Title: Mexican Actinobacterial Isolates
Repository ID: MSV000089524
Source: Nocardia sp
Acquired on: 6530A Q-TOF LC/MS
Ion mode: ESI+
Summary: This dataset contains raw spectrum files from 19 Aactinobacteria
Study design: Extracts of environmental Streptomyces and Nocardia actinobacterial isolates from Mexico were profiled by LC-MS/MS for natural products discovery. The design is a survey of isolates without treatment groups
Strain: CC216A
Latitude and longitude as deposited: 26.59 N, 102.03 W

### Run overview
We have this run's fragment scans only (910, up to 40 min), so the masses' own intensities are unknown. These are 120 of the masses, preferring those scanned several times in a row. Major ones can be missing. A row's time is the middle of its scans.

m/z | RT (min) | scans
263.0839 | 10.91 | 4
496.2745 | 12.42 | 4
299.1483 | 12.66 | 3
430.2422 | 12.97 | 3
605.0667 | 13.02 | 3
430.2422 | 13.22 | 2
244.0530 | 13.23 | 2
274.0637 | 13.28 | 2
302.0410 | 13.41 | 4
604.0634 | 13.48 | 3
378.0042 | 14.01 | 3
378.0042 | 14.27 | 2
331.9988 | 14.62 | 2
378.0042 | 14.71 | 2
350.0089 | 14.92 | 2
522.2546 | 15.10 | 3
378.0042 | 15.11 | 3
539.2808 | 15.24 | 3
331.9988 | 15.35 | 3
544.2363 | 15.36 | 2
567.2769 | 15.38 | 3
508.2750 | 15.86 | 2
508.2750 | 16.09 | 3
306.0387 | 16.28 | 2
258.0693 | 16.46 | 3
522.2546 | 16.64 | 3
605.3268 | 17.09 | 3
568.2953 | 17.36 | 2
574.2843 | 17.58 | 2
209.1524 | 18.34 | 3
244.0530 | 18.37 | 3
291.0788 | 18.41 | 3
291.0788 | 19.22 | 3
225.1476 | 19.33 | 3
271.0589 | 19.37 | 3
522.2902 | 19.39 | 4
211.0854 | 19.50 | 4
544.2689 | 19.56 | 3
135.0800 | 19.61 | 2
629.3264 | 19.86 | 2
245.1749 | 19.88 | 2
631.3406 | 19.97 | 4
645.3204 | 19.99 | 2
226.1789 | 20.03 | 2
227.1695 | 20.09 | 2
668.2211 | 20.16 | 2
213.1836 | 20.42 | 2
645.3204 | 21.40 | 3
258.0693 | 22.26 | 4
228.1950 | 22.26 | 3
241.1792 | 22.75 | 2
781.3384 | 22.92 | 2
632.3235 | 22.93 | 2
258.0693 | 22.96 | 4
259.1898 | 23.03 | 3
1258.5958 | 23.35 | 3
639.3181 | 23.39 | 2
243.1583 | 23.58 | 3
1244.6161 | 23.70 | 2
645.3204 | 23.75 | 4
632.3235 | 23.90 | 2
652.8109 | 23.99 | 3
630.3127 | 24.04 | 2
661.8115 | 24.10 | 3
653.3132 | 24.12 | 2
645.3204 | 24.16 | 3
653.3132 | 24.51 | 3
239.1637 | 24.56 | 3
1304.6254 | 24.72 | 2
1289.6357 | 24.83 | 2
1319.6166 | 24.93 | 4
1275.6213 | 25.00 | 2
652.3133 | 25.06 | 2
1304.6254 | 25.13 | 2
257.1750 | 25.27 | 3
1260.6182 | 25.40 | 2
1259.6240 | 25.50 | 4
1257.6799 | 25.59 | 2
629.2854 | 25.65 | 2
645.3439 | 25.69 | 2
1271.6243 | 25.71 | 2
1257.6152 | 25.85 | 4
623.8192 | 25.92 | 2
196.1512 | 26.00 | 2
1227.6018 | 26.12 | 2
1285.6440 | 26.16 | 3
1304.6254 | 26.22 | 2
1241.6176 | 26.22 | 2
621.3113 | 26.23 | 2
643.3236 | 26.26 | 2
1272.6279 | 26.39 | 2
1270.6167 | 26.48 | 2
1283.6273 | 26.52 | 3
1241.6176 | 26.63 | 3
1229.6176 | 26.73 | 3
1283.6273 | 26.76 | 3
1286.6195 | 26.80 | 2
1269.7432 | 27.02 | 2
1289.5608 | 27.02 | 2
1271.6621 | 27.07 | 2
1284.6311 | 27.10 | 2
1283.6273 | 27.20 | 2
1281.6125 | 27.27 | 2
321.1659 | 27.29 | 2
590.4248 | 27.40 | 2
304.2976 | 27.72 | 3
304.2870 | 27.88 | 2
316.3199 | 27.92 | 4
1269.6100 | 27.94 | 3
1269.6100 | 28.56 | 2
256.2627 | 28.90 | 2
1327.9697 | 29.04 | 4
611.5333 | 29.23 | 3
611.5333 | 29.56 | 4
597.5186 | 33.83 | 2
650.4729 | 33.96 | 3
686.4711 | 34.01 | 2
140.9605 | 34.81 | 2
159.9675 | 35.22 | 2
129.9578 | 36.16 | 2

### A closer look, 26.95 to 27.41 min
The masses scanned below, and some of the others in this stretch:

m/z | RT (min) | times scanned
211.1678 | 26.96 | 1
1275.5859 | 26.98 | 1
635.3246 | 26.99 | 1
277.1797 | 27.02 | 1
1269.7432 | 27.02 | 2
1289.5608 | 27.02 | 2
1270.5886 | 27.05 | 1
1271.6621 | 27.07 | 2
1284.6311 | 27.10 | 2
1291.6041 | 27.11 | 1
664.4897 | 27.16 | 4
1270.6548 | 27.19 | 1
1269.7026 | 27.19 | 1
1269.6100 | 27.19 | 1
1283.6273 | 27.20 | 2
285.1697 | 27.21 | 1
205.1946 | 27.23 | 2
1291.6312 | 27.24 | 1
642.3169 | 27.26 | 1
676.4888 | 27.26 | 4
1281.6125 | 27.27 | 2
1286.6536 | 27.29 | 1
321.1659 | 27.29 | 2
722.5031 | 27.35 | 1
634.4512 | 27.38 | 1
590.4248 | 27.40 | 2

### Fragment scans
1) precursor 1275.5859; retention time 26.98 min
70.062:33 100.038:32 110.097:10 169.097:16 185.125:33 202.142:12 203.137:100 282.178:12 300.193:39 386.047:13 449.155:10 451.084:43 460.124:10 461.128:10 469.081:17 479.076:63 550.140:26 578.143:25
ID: Low-mass fragments fit 110.097 C7H12N+. Formula: undetermined. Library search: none.

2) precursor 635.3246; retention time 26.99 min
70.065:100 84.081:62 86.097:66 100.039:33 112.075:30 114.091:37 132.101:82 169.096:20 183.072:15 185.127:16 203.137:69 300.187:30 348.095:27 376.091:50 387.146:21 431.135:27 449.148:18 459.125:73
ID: Low-mass fragments fit 86.097 C5H12N+, 84.081 C5H10N+, 70.065 C4H8N+. Often a marker: 86.097 (leucine or isoleucine immonium), 84.081 (lysine or pipecolate immonium), 70.065 (proline immonium); isomers are possible. Formula: undetermined. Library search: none.

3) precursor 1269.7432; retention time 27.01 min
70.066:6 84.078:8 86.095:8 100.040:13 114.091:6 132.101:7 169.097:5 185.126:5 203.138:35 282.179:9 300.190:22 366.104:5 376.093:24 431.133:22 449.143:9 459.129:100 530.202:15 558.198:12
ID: Low-mass fragments fit 100.040 C4H6NO2+, 86.095 C5H12N+, 70.066 C4H8N+. Formula: undetermined. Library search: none.

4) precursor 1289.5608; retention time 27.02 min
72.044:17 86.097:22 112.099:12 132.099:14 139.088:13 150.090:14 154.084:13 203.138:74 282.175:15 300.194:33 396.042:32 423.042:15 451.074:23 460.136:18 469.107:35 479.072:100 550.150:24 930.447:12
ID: Low-mass fragments fit 86.097 C5H12N+, 72.044 C3H6NO+. Often a marker: 86.097 (leucine or isoleucine immonium); isomers are possible. Formula: undetermined. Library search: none.

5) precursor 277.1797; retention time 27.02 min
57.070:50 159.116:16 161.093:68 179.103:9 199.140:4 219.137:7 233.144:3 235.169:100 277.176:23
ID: Ion C17H25O3+, likely [M+H]+ of C17H24O3; structure open. Confidence 0.88.
Possible structures for C17H24O3 [M+H]+ (probability):
- 0.06 (2,6-ditert-butyl-4-formylphenyl) acetate, CC(=O)Oc1c(C(C)(C)C)cc(C=O)cc1C(C)(C)C
- 0.04 (2,4-ditert-butyl-6-formylphenyl) acetate, CC(=O)Oc1c(C=O)cc(C(C)(C)C)cc1C(C)(C)C
- 0.04 (3,6-ditert-butyl-2-formylphenyl) acetate, CC(=O)Oc1c(C(C)(C)C)ccc(C(C)(C)C)c1C=O
- 0.86 not listed
Fragment ions:
- 57.070 C4H9+
- 159.116 C12H15+
- 219.137 C14H19O2+
- 235.169 C15H23O2+
- 277.176 C17H25O3+ precursor

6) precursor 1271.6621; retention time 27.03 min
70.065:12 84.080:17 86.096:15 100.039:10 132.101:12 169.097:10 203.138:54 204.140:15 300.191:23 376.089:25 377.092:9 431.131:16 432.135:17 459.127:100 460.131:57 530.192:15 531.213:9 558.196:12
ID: Ion C63H91N12O16+, likely [M+H]+ of C63H90N12O16; structure open. Confidence 0.79. Class: Peptidomimetics.
Possible structures (probability):
- 0.11 Cc1c2oc3c(C)ccc(C(=O)NC4C(=O)NC(C(C)C)C(=O)N5CCCC5C(=O)N(C)CC(=O)N(C)C(C(C)C)C(=O)OC4C)c3nc-2c(C(=O)NC2C(=O)NC(C(C)C)C(=O)N3CCCC3C(=O)N(C)CC(=O)N(C)C(C(C)C)C(=O)OC2C)c(C)c1=O as [M+NH4]+
- 0.05 COC1NC(C(C)C)C(=O)N2CCCC2C(=O)N(C)CC(=O)N(C)C(C(C)C)C(=O)OC(C)C1NC(=O)c1ccc(C)c2oc3c(C)c(=O)c(N)c(C(=O)NC4C(=O)NC(C(C)C)C(=O)N5CCCC5C(=O)N(C)CC(=O)N(C)C(C(C)C)C(=O)OC4C)c-3nc12 as [M+H]+
- 0.03 Methylated actinomycin D, CNc1c(C(=O)CNC2C(=O)NC(C(C)C)C(=O)N3CCCC3C(=O)N(C)CC(=O)N(C)C(C(C)C)C(O)OC2C)c2nc3c(C(=O)NC4C(=O)NC(C(C)C)C(=O)N5CCCC5C(=O)N(C)CC(=O)N(C)C(C(C)C)C(=O)OC4C)cccc3oc-2c(C)c1=O as [M+H]+
- 0.81 not listed
Fragment ions:
- 70.065 C4H8N+
- 84.080 C5H10N+
- 86.096 C5H12N+
- 100.039 C4H6NO2+
- 169.097 C8H13N2O2+

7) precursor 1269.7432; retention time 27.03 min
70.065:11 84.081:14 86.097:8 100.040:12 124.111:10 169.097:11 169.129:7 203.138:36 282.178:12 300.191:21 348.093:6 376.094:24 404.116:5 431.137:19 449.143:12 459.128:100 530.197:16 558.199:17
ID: Low-mass fragments fit 100.040 C4H6NO2+, 86.097 C5H12N+, 84.081 C5H10N+, 70.065 C4H8N+. Formula: undetermined. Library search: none.

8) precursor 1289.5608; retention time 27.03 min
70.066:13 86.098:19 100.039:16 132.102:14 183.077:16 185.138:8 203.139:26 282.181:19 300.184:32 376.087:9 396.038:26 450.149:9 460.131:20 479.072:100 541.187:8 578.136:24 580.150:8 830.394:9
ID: Low-mass fragments fit 86.098 C5H12N+, 70.066 C4H8N+. Often a marker: 86.098 (leucine or isoleucine immonium); isomers are possible. Formula: undetermined. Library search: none.

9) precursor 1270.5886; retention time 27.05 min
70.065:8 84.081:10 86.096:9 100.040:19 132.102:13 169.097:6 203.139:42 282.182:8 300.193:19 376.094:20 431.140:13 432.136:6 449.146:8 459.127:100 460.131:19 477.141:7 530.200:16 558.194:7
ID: Low-mass fragments fit 100.040 C4H6NO2+, 86.096 C5H12N+, 84.081 C5H10N+, 70.065 C4H8N+. Formula: undetermined. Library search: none.

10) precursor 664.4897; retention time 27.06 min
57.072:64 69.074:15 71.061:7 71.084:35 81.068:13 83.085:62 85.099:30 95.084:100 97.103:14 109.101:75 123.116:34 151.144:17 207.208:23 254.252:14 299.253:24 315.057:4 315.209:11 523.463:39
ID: Lipid: PE 30:0 (C35H70NO8P, [M+H]+).
Fragment ions:
- 71.084 C5H11+
- 81.068 C6H9+
- 83.085 C6H11+
- 95.084 C7H11+
- 109.101 C8H13+
- 123.116 C9H15+
- 207.208 C15H27+

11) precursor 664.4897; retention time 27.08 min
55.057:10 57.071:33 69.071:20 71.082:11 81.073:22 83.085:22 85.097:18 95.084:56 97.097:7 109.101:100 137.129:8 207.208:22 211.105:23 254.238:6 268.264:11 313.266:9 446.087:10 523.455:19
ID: Tentative composition C35H71NO8P+. Confidence 0.83. Class: Glycerophospholipids.
Fragment ions:
- 57.071 C4H9+
- 69.071 C5H9+
- 83.085 C6H11+
- 95.084 C7H11+
- 109.101 C8H13+
- 207.208 C15H27+
- 268.264 C17H34NO+

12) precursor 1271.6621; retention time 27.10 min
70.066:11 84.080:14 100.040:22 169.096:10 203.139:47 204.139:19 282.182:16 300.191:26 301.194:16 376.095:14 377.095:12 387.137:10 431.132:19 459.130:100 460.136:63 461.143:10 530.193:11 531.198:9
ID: Ion C63H91N12O16+, likely [M+H]+ of C63H90N12O16; structure open. Confidence 0.80. Class: Peptidomimetics.
Possible structures (probability):
- 0.11 Cc1c2oc3c(C)ccc(C(=O)NC4C(=O)NC(C(C)C)C(=O)N5CCCC5C(=O)N(C)CC(=O)N(C)C(C(C)C)C(=O)OC4C)c3nc-2c(C(=O)NC2C(=O)NC(C(C)C)C(=O)N3CCCC3C(=O)N(C)CC(=O)N(C)C(C(C)C)C(=O)OC2C)c(C)c1=O as [M+NH4]+
- 0.05 COC1NC(C(C)C)C(=O)N2CCCC2C(=O)N(C)CC(=O)N(C)C(C(C)C)C(=O)OC(C)C1NC(=O)c1ccc(C)c2oc3c(C)c(=O)c(N)c(C(=O)NC4C(=O)NC(C(C)C)C(=O)N5CCCC5C(=O)N(C)CC(=O)N(C)C(C(C)C)C(=O)OC4C)c-3nc12 as [M+H]+
- 0.03 Methylated actinomycin D, CNc1c(C(=O)CNC2C(=O)NC(C(C)C)C(=O)N3CCCC3C(=O)N(C)CC(=O)N(C)C(C(C)C)C(O)OC2C)c2nc3c(C(=O)NC4C(=O)NC(C(C)C)C(=O)N5CCCC5C(=O)N(C)CC(=O)N(C)C(C(C)C)C(=O)OC4C)cccc3oc-2c(C)c1=O as [M+H]+
- 0.81 not listed
Fragment ions:
- 70.066 C4H8N+
- 84.080 C5H10N+
- 100.040 C4H6NO2+
- 203.139 C9H19N2O3+

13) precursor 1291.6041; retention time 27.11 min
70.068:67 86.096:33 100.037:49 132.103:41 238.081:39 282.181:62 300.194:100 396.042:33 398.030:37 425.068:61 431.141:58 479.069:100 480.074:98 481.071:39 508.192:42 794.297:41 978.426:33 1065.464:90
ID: Likely Actinomycin X2, Cc1c2oc3c(C)ccc(C(=O)NC4C(=O)NC(C(C)C)C(=O)N5CCCC5C(=O)N(C)CC(=O)N(C)C(C(C)C)C(=O)OC4C)c3nc-2c(C(=O)NC2C(=O)NC(C(C)C)C(=O)N3CC(=O)CC3C(=O)N(C)CC(=O)N(C)C(C(C)C)C(=O)OC2C)c(N)c1=O or a close isomer (C62H84N12O17, [M+Na]+). Confidence 0.72. Class: Peptidomimetics. Another ion of the same compound would help confirm this.
Fragment ions:
- 86.096 C5H12N+
- 132.103 C6H14NO2+

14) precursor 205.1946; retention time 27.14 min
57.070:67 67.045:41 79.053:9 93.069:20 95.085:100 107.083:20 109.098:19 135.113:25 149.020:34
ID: Composition C15H25+; not identified further. Confidence 1.00.
Fragment ions:
- 57.070 C4H9+
- 79.053 C6H7+
- 93.069 C7H9+
- 95.085 C7H11+

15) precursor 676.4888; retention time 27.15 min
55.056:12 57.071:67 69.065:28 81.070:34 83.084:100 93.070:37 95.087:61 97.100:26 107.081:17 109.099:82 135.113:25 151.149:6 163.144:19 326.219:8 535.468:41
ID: phosphatidylethanolamine; PE 31:1; C36H70NO8P; [M+H]+.
Fragment ions:
- 57.071 C4H9+
- 81.070 C6H9+
- 83.084 C6H11+
- 93.070 C7H9+
- 95.087 C7H11+
- 97.100 C7H13+
- 151.149 C11H19+
- 535.468 C34H63O4+

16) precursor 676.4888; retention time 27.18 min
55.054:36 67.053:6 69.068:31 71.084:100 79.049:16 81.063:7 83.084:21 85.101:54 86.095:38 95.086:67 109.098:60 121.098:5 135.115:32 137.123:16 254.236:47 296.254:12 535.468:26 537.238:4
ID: Ion C36H71NO8P+, likely [M+H]+ of C36H70NO8P; structure open. Confidence 1.00. Class: Glycerophospholipids.
Fragment ions:
- 55.054 C4H7+
- 67.053 C5H7+
- 69.068 C5H9+
- 71.084 C5H11+
- 83.084 C6H11+
- 85.101 C6H13+
- 86.095 C5H12N+
- 95.086 C7H11+
- 135.115 C10H15+
- 535.468 C34H63O4+

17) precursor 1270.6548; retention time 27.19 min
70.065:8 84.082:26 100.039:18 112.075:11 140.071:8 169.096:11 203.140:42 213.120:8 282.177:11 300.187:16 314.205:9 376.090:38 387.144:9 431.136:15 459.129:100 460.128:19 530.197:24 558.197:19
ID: Low-mass fragments fit 84.082 C5H10N+, 70.065 C4H8N+. Often a marker: 84.082 (lysine or pipecolate immonium); isomers are possible. Formula: undetermined. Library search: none.

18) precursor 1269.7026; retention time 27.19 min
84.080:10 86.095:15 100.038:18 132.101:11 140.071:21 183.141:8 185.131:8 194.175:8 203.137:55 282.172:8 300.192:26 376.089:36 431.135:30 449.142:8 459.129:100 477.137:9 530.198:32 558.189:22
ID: Low-mass fragments fit 86.095 C5H12N+, 84.080 C5H10N+. Often a marker: 86.095 (leucine or isoleucine immonium); isomers are possible. Formula: undetermined. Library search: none.

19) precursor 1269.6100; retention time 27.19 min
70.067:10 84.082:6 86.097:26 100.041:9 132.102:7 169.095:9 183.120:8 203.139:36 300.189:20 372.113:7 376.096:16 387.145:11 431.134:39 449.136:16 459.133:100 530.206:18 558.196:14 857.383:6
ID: Likely Actinomycin X2, Cc1c2oc3c(C)ccc(C(=O)NC4C(=O)NC(C(C)C)C(=O)N5CCCC5C(=O)N(C)CC(=O)N(C)C(C(C)C)C(=O)OC4C)c3nc-2c(C(=O)NC2C(=O)NC(C(C)C)C(=O)N3CC(=O)CC3C(=O)N(C)CC(=O)N(C)C(C(C)C)C(=O)OC2C)c(N)c1=O or a close isomer (C62H84N12O17, [M+H]+). Confidence 0.82. Class: Peptidomimetics.
Possible structures for C62H84N12O17 [M+H]+ (probability):
- 0.63 Actinomycin X2, Cc1c2oc3c(C)ccc(C(=O)NC4C(=O)NC(C(C)C)C(=O)N5CCCC5C(=O)N(C)CC(=O)N(C)C(C(C)C)C(=O)OC4C)c3nc-2c(C(=O)NC2C(=O)NC(C(C)C)C(=O)N3CC(=O)CC3C(=O)N(C)CC(=O)N(C)C(C(C)C)C(=O)OC2C)c(N)c1=O
- 0.11 RSP 01, Cc1c2oc3c(C)ccc(C(=O)NC4C(=O)NC(C(C)C)C(=O)N5CCCC5C(=O)N(C)CC(=O)N(C)C(C(C)C)C(=O)OC4C)c3nc-2c(C(=O)NC2C(=O)NC(C(C)C)C(=O)N3C(=O)CCC3C(=O)N(C)CC(=O)N(C)C(C(C)C)C(=O)OC2C)c(N)c1=O
- 0.26 not listed
Fragment ions:
- 84.082 C5H10N+
- 86.097 C5H12N+
- 100.041 C4H6NO2+
- 132.102 C6H14NO2+
- 203.139 C9H19N2O3+

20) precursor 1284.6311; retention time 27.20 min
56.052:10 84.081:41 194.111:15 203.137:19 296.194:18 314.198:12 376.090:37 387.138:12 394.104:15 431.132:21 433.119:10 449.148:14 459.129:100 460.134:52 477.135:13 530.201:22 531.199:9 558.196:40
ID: Low-mass fragments fit 84.081 C5H10N+. Often a marker: 84.081 (lysine or pipecolate immonium); isomers are possible. Formula: undetermined. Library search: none.

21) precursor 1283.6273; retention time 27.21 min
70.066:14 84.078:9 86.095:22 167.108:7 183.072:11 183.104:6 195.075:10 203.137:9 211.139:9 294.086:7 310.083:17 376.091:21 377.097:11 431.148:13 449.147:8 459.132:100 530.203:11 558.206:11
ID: Low-mass fragments fit 86.095 C5H12N+, 70.066 C4H8N+. Often a marker: 86.095 (leucine or isoleucine immonium); isomers are possible. Formula: undetermined. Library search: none.

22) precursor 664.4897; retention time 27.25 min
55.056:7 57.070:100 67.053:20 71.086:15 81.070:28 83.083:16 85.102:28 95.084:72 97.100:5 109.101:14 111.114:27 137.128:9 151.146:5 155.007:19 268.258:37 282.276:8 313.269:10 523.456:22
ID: Lipid PE 30:0 (C35H70NO8P, [M+H]+); chains and positions are not fixed. Confidence 0.92.
Fragment ions:
- 57.070 C4H9+
- 67.053 C5H7+
- 71.086 C5H11+
- 81.070 C6H9+
- 85.102 C6H13+
- 95.084 C7H11+
- 97.100 C7H13+
- 109.101 C8H13+
- 151.146 C11H19+
- 282.276 C18H36NO+

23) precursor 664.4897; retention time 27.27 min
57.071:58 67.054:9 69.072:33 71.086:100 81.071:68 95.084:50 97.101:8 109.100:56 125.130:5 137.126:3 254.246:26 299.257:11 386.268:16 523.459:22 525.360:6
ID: Lipid PE 30:0 (C35H70NO8P, [M+H]+); chains and positions are not fixed. Confidence 0.92.
Fragment ions:
- 57.071 C4H9+
- 67.054 C5H7+
- 71.086 C5H11+
- 81.071 C6H9+
- 95.084 C7H11+
- 97.101 C7H13+
- 109.100 C8H13+
- 254.246 C16H32NO+
- 299.257 C18H35O3+
- 386.268 C17H41NO6P+
- 525.360 C26H54O8P+

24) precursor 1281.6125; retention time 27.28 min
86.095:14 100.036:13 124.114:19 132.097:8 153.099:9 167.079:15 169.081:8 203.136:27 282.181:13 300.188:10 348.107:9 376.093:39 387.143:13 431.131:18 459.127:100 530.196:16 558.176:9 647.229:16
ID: Low-mass fragments fit 86.095 C5H12N+. Formula: undetermined. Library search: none.

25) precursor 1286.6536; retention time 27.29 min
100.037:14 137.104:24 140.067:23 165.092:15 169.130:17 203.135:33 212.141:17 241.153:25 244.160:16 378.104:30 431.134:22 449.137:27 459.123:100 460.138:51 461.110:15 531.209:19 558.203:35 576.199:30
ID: Formula: undetermined. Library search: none.

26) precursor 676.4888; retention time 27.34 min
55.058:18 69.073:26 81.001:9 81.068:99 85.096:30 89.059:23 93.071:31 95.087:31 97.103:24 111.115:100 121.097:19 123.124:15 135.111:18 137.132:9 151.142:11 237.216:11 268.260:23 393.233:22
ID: Tentative composition C36H71NO8P+.

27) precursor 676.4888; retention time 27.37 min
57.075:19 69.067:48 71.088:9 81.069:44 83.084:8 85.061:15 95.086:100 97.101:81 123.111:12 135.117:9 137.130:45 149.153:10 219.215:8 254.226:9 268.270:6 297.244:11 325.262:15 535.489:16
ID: Composition C36H71NO8P+; not identified further. Confidence 0.98. Class: Glycerophospholipids.
Fragment ions:
- 81.069 C6H9+
- 83.084 C6H11+
- 95.086 C7H11+
- 97.101 C7H13+
- 135.117 C10H15+
- 297.244 C18H33O3+
- 535.489 C31H68O4P+

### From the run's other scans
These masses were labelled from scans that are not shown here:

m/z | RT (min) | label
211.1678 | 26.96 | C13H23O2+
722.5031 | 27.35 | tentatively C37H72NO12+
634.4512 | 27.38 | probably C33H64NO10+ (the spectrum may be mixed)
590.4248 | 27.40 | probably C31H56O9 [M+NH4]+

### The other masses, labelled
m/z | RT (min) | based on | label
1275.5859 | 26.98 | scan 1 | unknown
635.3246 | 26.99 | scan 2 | unknown
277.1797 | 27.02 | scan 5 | probably C17H24O3 [M+H]+
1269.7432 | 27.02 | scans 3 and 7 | unknown
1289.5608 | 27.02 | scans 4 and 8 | unknown
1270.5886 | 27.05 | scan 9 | unknown
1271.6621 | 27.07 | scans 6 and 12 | probably C63H90N12O16 [M+H]+
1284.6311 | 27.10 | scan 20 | unknown
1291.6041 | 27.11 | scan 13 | likely Actinomycin X2 or an isomer, C62H84N12O17 [M+Na]+
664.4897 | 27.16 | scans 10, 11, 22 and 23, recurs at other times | PE 30:0, C35H70NO8P [M+H]+ (perhaps background, or a peak's tail)
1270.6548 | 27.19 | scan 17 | unknown
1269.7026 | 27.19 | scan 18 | unknown
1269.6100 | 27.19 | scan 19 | likely Actinomycin X2 or an isomer, C62H84N12O17 [M+H]+
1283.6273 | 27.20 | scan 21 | unknown
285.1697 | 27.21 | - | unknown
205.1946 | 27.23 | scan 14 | C15H25+
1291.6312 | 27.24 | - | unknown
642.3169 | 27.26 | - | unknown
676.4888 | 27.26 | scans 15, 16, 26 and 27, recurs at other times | PE 31:1, C36H70NO8P [M+H]+ (perhaps background, or a peak's tail)
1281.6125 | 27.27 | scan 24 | unknown
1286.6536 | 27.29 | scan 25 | unknown
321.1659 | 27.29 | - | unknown